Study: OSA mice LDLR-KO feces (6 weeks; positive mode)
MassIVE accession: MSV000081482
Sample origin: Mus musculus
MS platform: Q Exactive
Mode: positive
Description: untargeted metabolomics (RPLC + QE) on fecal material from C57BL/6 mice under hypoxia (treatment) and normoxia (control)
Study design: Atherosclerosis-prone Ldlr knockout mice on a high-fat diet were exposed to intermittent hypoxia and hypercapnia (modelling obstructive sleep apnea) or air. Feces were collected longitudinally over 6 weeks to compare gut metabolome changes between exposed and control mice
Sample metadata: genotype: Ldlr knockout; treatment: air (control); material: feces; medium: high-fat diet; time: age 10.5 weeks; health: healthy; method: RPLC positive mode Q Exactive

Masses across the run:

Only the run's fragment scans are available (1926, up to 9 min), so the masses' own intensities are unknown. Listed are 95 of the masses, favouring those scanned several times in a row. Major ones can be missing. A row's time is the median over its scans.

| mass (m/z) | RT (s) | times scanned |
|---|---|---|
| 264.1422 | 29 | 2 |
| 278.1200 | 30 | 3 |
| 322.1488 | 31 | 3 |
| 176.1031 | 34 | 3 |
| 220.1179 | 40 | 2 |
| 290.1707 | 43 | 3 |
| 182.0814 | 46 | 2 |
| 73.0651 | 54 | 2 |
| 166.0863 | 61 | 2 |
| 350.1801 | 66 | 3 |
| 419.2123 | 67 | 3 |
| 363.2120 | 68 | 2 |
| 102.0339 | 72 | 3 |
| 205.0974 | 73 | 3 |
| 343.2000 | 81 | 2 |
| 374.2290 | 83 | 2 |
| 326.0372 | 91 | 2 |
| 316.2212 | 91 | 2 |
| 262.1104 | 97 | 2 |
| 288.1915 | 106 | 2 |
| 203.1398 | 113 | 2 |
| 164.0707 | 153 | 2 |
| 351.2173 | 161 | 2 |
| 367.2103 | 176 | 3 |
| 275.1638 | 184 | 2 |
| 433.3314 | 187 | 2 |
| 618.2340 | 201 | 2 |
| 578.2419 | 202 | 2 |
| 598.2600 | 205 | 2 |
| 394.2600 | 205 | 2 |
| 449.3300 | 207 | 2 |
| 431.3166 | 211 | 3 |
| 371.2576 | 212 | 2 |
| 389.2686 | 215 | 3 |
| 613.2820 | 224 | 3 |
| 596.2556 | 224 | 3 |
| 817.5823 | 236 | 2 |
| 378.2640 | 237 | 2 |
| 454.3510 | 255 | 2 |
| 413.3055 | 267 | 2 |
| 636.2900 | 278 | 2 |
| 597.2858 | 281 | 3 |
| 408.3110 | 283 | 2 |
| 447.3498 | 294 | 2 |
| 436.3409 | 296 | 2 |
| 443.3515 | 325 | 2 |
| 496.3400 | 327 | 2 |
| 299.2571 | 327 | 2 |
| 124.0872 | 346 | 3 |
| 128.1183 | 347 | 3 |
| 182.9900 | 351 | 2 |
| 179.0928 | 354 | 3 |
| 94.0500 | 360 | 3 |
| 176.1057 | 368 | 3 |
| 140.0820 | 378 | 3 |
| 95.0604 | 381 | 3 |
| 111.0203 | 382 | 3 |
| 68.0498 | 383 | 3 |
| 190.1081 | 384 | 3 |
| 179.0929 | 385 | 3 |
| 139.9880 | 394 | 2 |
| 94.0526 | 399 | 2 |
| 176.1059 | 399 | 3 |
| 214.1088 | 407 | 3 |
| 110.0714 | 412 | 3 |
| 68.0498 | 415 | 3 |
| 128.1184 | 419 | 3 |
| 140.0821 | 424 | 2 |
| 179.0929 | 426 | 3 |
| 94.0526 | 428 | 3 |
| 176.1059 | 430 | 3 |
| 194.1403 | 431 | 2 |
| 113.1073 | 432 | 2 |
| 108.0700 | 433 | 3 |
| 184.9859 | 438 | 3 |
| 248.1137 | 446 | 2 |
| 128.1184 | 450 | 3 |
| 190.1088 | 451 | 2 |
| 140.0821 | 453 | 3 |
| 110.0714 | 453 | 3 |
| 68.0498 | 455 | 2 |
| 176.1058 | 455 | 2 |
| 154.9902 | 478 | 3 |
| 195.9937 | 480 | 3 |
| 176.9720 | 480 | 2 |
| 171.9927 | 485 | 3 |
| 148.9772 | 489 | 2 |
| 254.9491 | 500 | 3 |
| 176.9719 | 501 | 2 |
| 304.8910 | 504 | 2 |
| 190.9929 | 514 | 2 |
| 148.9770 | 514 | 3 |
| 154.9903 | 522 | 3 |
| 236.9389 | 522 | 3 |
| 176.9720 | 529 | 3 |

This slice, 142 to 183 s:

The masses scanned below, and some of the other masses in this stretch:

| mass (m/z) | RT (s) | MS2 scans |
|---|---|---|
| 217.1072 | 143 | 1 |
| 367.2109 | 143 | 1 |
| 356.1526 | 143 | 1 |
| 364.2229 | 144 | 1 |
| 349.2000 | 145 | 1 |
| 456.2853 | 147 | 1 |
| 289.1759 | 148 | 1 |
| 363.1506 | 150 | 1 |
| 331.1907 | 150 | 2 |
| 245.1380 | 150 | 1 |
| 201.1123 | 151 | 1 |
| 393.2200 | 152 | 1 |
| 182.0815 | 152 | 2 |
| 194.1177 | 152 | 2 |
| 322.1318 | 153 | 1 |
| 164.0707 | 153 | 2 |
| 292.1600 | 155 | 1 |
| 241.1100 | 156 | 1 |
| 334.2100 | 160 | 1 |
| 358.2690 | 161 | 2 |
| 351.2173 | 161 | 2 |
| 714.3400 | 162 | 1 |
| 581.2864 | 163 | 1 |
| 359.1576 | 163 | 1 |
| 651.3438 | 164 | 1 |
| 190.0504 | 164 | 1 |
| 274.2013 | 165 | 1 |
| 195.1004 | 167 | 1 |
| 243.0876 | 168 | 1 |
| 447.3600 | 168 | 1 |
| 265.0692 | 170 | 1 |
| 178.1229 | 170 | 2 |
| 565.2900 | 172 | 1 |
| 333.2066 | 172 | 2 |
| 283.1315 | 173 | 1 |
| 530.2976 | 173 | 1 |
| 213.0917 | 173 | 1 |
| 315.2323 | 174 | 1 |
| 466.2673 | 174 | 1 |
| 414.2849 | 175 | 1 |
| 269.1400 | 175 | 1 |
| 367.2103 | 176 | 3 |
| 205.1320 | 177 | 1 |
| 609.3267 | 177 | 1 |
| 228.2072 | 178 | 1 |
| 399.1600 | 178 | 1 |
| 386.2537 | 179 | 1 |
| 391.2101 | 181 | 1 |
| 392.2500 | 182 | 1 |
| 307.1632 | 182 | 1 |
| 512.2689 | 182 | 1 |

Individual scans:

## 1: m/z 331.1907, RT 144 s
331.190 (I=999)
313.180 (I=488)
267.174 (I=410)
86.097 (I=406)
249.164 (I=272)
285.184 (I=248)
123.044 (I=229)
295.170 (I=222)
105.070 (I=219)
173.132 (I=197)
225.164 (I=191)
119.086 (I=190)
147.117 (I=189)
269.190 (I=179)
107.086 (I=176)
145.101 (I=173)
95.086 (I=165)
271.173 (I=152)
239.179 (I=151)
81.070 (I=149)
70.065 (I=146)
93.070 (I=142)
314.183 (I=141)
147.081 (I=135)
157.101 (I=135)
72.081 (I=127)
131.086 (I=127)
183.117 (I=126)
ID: Losses from the precursor: H2O to 313.180, 2 H2O to 295.170, CH2O2 to 285.184, CH2O2 + H2O to 267.174. Small ions: 147.117 C11H15+, 119.086 C9H11+, 107.086 C8H11+, 105.070 C8H9+, 86.097 C5H12N+. Possible markers: 86.097 (leucine or isoleucine immonium). No formula scored well. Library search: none.

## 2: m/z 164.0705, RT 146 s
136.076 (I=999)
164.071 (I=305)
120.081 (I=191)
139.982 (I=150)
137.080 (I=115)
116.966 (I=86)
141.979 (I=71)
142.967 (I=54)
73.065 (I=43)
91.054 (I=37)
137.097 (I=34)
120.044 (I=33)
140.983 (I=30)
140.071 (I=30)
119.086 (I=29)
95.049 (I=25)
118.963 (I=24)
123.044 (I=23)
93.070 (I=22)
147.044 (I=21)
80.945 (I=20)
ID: Losses from the precursor: CO to 136.076, CO2 to 120.081. Tentatively Tyrosine, NC(Cc1ccc(O)cc1)C(=O)O or a related isomer (C9H11NO3, [M+H-H2O]+).
Chance of each structure for C9H11NO3 [M+H-H2O]+:
  Tyrosine, NC(Cc1ccc(O)cc1)C(=O)O: 7%
  3-Hydroxyphenylalanine, NC(Cc1cccc(O)c1)C(=O)O: 3%
  other: 90%

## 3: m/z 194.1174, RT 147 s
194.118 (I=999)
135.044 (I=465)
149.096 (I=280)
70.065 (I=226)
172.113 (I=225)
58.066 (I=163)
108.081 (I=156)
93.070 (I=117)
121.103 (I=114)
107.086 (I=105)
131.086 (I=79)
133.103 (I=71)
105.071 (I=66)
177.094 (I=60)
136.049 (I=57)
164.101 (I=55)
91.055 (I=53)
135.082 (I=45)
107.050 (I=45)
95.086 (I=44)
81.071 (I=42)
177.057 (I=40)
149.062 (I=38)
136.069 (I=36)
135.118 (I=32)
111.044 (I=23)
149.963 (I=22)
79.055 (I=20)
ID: Losses from the precursor: CH3NO to 149.096, C3H9N to 135.044. Ion C11H16NO2+, likely [M+H]+ of C11H15NO2; structure open.
Chance of each structure for C11H15NO2 [M+H]+:
  1,3-Benzodioxolylbutanamine, CCC(N)Cc1ccc2c(c1)OCO2: 6%
  2-amino-2-(4-propan-2-ylphenyl)acetic acid, CC(C)c1ccc(C(N)C(=O)O)cc1: 6%
  other: 88%

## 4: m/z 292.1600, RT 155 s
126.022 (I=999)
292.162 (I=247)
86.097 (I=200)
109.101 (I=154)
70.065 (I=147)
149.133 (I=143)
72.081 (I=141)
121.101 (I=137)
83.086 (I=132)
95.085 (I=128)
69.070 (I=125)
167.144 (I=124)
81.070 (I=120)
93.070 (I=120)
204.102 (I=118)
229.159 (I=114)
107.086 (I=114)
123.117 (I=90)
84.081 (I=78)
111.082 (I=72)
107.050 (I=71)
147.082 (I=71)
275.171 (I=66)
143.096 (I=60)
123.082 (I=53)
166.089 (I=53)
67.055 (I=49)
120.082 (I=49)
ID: A weak lead: FA 11:1 amide of taurine, C13H25NO4S, [M+H]+.

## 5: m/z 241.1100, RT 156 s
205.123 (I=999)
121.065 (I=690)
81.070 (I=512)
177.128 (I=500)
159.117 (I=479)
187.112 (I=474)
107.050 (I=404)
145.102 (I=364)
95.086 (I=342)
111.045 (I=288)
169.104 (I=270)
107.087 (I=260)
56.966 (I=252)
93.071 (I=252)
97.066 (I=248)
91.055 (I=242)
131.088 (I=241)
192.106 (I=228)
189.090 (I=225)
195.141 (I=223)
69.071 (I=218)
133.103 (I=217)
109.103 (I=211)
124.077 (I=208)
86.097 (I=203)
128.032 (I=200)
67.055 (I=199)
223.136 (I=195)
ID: Small ions: 159.117 C12H15+, 145.102 C11H13+, 107.050 C7H7O+, 95.086 C7H11+, 81.070 C6H9+. No formula scored well. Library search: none.

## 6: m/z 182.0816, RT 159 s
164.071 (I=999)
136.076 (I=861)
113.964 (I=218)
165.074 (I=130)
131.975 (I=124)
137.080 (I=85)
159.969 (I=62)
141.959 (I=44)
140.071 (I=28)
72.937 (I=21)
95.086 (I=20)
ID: This mass peaks at the same time as that of scan 2, and the two masses fit one molecule, C9H11NO3, as [M+H-H2O]+ there and [M+H]+ here. That would make the ion C9H12NO3+.

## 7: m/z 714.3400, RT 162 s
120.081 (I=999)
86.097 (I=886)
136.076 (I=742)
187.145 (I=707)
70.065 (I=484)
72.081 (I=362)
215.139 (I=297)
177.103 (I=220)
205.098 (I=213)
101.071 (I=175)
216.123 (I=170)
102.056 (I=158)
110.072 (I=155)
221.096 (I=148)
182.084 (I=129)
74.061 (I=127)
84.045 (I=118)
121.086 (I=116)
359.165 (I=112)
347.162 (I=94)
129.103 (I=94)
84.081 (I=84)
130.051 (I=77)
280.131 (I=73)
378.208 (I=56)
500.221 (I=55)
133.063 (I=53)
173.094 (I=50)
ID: Ion C34H48N7O10+, likely [M+H]+ of C34H47N7O10; structure open. Class: Polypeptides.
Chance of each structure for C34H47N7O10 [M+H]+:
  CC(C)CC(NC(=O)C(N)C(C)O)C(=O)NC(Cc1ccc(O)cc1)C(=O)NCC(=O)NC(Cc1ccccc1)C(=O)NC(CC(N)=O)C(=O)O (in silico): 17%
  other: 83%

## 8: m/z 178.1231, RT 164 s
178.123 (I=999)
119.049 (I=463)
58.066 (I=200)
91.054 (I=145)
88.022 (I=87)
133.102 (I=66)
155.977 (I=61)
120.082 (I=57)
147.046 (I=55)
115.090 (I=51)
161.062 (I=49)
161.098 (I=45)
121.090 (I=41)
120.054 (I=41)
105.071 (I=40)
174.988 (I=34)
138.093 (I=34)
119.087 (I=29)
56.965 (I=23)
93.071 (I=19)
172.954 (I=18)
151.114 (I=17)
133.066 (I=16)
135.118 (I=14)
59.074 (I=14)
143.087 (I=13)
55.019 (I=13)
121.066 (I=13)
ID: Ion C11H16NO+, likely [M+H]+ of C11H15NO; structure open.

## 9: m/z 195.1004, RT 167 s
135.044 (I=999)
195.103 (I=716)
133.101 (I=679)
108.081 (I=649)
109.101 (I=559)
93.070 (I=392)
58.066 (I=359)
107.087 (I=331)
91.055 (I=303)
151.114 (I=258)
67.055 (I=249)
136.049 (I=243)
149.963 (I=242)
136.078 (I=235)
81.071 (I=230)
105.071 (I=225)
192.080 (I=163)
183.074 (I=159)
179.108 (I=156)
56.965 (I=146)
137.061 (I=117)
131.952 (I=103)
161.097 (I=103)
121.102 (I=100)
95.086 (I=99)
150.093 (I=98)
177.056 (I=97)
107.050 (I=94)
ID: The ion is C11H15O3+.

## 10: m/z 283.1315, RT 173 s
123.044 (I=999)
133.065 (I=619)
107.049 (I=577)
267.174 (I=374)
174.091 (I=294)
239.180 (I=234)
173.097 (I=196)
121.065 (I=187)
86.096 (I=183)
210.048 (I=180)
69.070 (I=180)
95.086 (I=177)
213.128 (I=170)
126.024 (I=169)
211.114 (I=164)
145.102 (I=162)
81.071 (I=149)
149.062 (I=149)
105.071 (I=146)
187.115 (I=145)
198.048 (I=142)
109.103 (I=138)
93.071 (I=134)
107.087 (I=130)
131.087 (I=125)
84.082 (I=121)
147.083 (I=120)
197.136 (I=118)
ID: Small ions: 145.102 C11H13+, 95.086 C7H11+, 86.096 C5H12N+, 81.071 C6H9+, 69.070 C5H9+. Possible markers: 86.096 (leucine or isoleucine immonium). No formula scored well. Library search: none.

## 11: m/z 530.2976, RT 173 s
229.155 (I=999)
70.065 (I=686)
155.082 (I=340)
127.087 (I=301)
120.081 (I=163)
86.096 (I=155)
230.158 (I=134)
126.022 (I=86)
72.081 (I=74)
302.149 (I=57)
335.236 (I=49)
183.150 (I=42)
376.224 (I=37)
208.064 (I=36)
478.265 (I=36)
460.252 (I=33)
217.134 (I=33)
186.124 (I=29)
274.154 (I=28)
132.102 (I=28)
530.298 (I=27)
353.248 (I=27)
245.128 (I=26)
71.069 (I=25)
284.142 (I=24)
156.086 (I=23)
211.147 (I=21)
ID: Ion C27H40N5O6+, likely [M+H]+ of C27H39N5O6; structure open. Class: Polypeptides.
Chance of each structure for C27H39N5O6 [M+H]+:
  CCC(C)C(NC(=O)C1CCCN1C(=O)C(Cc1ccccc1)NC(=O)C1CCCN1C(=O)CN)C(=O)O: 49%
  CC(C)CC(NC(=O)C1CCCN1C(=O)C(Cc1ccccc1)NC(=O)C1CCCN1C(=O)CN)C(=O)O: 21%
  other: 30%

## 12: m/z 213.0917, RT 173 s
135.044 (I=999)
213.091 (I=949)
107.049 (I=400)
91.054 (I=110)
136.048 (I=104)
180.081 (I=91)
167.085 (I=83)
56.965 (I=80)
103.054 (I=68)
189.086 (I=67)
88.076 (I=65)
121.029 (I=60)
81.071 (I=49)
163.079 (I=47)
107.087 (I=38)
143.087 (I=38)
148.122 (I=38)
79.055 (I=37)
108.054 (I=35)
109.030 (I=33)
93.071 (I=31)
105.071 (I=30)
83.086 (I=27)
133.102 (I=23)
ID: Losses from the precursor: C6H6 to 135.044. [M+H]+ of C14H12O2; best candidate, uncertain: Pinosylvin, Oc1cc(O)cc(C=Cc2ccccc2)c1.
Chance of each structure for C14H12O2 [M+H]+:
  Pinosylvin, Oc1cc(O)cc(C=Cc2ccccc2)c1: 59%
  2-phenyl-2,3-dihydro-1-benzofuran-4-ol, Oc1cccc2c1CC(c1ccccc1)O2: 4%
  other: 37%

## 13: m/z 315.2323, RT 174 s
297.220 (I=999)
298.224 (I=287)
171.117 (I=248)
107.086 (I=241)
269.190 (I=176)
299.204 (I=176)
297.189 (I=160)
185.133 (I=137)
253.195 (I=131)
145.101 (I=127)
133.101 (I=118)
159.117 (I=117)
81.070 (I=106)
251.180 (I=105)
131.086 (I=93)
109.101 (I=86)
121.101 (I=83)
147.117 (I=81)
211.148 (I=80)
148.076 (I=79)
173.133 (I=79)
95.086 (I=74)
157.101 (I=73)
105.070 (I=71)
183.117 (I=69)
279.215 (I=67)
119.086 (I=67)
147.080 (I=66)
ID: The ion is C21H31O2+. Class: Steroids and steroid derivatives.
Chance of each structure:
  16-Dehydropregnenolone, CC(=O)C1=CCC2C3CC=C4CC(O)CCC4(C)C3CCC12C as [M+H]+: 16%
  3alpha-Hydroxytibolone, C#CC1(O)CCC2C3C(C)CC4=C(CCC(O)C4)C3CCC21C as [M+H]+: 15%
  17alpha-hydroxypregnenolone, CC(=O)C1(O)CCC2C3CC=C4CC(O)CCC4(C)C3CCC21C as [M+H-H2O]+: 7%
  C=C1CCC(O)CC1=CC=C1CCCC2(C)C(C(C)=O)CCC12 as [M+H]+: 3%
  other: 59%

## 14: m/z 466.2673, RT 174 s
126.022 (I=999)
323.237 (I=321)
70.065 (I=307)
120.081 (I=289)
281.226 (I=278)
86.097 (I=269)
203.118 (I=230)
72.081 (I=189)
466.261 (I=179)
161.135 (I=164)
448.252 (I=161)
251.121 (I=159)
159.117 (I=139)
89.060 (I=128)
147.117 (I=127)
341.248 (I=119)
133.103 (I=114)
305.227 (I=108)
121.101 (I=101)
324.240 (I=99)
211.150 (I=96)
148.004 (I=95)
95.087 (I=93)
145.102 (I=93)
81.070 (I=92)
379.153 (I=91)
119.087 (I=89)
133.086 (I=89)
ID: Small ions: 159.117 C12H15+, 120.081 C8H10N+, 86.097 C5H12N+, 72.081 C4H10N+, 70.065 C4H8N+. Possible markers: 120.081 (phenylalanine immonium), 86.097 (leucine or isoleucine immonium), 70.065 (proline immonium). No formula scored well. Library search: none.

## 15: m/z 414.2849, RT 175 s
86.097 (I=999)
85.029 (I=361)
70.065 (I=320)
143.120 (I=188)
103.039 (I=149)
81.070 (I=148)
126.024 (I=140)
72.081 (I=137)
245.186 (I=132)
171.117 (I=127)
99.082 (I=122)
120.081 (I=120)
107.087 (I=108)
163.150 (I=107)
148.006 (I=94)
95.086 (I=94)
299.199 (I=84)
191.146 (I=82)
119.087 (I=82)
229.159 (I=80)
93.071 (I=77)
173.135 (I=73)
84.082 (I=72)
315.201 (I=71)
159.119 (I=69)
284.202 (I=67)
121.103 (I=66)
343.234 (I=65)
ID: Ion formula probably C22H40NO6+.

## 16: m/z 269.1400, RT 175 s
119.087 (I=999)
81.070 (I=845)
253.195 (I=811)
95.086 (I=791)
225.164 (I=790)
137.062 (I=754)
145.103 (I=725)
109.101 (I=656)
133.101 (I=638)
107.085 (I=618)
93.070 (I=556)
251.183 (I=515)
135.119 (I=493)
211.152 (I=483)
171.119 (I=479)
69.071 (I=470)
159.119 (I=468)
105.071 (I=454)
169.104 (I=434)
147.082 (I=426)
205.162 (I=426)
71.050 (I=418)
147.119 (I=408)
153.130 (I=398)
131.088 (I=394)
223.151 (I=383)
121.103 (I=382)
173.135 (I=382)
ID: Small ions: 133.101 C10H13+, 109.101 C8H13+, 107.085 C8H11+, 95.086 C7H11+, 81.070 C6H9+. No formula scored well. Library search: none.

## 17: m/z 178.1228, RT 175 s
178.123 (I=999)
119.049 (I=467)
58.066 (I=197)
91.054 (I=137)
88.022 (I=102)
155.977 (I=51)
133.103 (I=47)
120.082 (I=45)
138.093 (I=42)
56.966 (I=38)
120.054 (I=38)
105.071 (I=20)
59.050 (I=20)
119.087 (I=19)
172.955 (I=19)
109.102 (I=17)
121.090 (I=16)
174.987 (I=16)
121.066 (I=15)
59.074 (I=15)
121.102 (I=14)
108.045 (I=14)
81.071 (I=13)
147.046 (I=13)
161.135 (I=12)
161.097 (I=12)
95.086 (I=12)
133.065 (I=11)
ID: The ion is C11H16NO+.
Chance of each structure for C11H16NO [M]+:
  (3-formylphenyl)methyl-trimethylazanium, C[N+](C)(C)Cc1cccc(C=O)c1: 23%
  (2-formylphenyl)methyl-trimethylazanium, C[N+](C)(C)Cc1ccccc1C=O: 23%
  trimethyl(phenacyl)azanium, C[N+](C)(C)CC(=O)c1ccccc1: 16%
  (4-formylphenyl)methyl-trimethylazanium, C[N+](C)(C)Cc1ccc(C=O)cc1: 4%
  other: 34%

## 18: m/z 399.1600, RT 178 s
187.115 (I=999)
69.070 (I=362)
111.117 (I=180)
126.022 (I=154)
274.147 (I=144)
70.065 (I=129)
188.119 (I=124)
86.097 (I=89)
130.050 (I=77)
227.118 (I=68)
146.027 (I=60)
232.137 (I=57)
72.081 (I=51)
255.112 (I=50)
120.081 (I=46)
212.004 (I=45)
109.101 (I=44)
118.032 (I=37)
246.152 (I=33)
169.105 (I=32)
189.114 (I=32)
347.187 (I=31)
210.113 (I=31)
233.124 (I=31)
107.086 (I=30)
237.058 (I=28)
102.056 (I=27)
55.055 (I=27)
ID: Small ions: 130.050 C5H8NO3+, 111.117 C8H15+, 86.097 C5H12N+, 70.065 C4H8N+, 69.070 C5H9+. No formula scored well. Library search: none.

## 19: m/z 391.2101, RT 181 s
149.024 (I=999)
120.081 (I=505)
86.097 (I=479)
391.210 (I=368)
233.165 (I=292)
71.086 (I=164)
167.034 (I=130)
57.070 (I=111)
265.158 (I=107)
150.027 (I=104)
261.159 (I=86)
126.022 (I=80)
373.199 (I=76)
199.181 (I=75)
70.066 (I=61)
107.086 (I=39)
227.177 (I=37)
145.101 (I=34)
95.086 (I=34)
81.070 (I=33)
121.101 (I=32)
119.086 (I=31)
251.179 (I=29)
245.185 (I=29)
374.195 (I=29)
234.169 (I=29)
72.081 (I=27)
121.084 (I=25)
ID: Small ions: 120.081 C8H10N+, 86.097 C5H12N+, 71.086 C5H11+, 70.066 C4H8N+, 57.070 C4H9+. Possible markers: 120.081 (phenylalanine immonium), 86.097 (leucine or isoleucine immonium). No formula scored well. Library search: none.

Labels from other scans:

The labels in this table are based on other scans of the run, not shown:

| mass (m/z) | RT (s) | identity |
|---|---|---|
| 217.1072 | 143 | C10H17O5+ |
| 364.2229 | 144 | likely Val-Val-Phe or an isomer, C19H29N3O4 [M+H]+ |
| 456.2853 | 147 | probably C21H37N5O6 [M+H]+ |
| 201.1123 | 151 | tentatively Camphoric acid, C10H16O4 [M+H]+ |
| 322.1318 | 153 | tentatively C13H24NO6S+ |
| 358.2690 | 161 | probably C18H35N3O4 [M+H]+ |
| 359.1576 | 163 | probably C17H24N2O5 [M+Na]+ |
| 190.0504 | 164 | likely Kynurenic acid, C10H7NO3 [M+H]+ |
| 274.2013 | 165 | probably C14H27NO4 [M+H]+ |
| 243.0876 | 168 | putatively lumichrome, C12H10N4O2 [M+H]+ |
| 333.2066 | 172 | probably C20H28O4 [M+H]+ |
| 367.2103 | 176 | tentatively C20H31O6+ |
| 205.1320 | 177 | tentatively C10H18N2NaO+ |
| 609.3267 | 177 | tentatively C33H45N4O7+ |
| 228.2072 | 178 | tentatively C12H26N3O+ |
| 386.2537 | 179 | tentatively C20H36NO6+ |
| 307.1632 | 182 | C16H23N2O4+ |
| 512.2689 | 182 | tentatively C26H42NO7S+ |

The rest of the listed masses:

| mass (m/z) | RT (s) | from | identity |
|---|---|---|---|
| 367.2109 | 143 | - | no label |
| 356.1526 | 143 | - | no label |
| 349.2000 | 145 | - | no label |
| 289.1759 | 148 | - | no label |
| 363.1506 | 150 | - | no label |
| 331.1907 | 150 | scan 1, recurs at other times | no label (perhaps background, or a peak's tail) |
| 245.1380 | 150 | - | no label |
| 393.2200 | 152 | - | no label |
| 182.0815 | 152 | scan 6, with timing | probably [M+H]+ of the molecule that gives 164.0707 (tentatively Tyrosine or an isomer) |
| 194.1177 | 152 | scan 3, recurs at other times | probably C11H15NO2 [M+H]+ (perhaps background, or a peak's tail) |
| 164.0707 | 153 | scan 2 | tentatively Tyrosine or an isomer, C9H11NO3 [M+H-H2O]+ |
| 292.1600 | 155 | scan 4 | tentatively FA 11:1 amide of taurine, C13H25NO4S [M+H]+ |
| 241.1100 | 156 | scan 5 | no label |
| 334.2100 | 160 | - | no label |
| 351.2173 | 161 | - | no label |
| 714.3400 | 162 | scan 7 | probably C34H47N7O10 [M+H]+ |
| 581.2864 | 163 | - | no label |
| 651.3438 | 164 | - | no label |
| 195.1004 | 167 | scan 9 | C11H15O3+ |
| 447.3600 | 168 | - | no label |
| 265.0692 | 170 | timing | probably [M+Na]+ of the molecule that gives 243.0876 (putatively lumichrome) |
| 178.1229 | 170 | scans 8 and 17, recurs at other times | probably C11H15NO [M+H]+ (perhaps background, or a peak's tail) |
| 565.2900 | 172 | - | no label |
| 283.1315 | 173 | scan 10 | no label |
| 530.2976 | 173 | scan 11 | probably C27H39N5O6 [M+H]+ |
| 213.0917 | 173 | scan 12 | tentatively Pinosylvin, C14H12O2 [M+H]+ |
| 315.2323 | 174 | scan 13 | C21H31O2+ |
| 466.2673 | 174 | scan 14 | no label |
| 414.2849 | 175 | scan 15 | tentatively C22H40NO6+ |
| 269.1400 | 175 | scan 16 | no label |
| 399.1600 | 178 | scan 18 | no label |
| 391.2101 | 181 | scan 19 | no label |
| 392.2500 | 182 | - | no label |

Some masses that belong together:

- At 153 s, 2 masses probably come from one molecule, tentatively Tyrosine or an isomer (C9H11NO3): 164.0707 [M+H-H2O]+ and 182.0815 [M+H]+.
- At 168 s, 2 masses probably come from one molecule, putatively lumichrome (C12H10N4O2): 243.0876 [M+H]+ and 265.0692 [M+Na]+.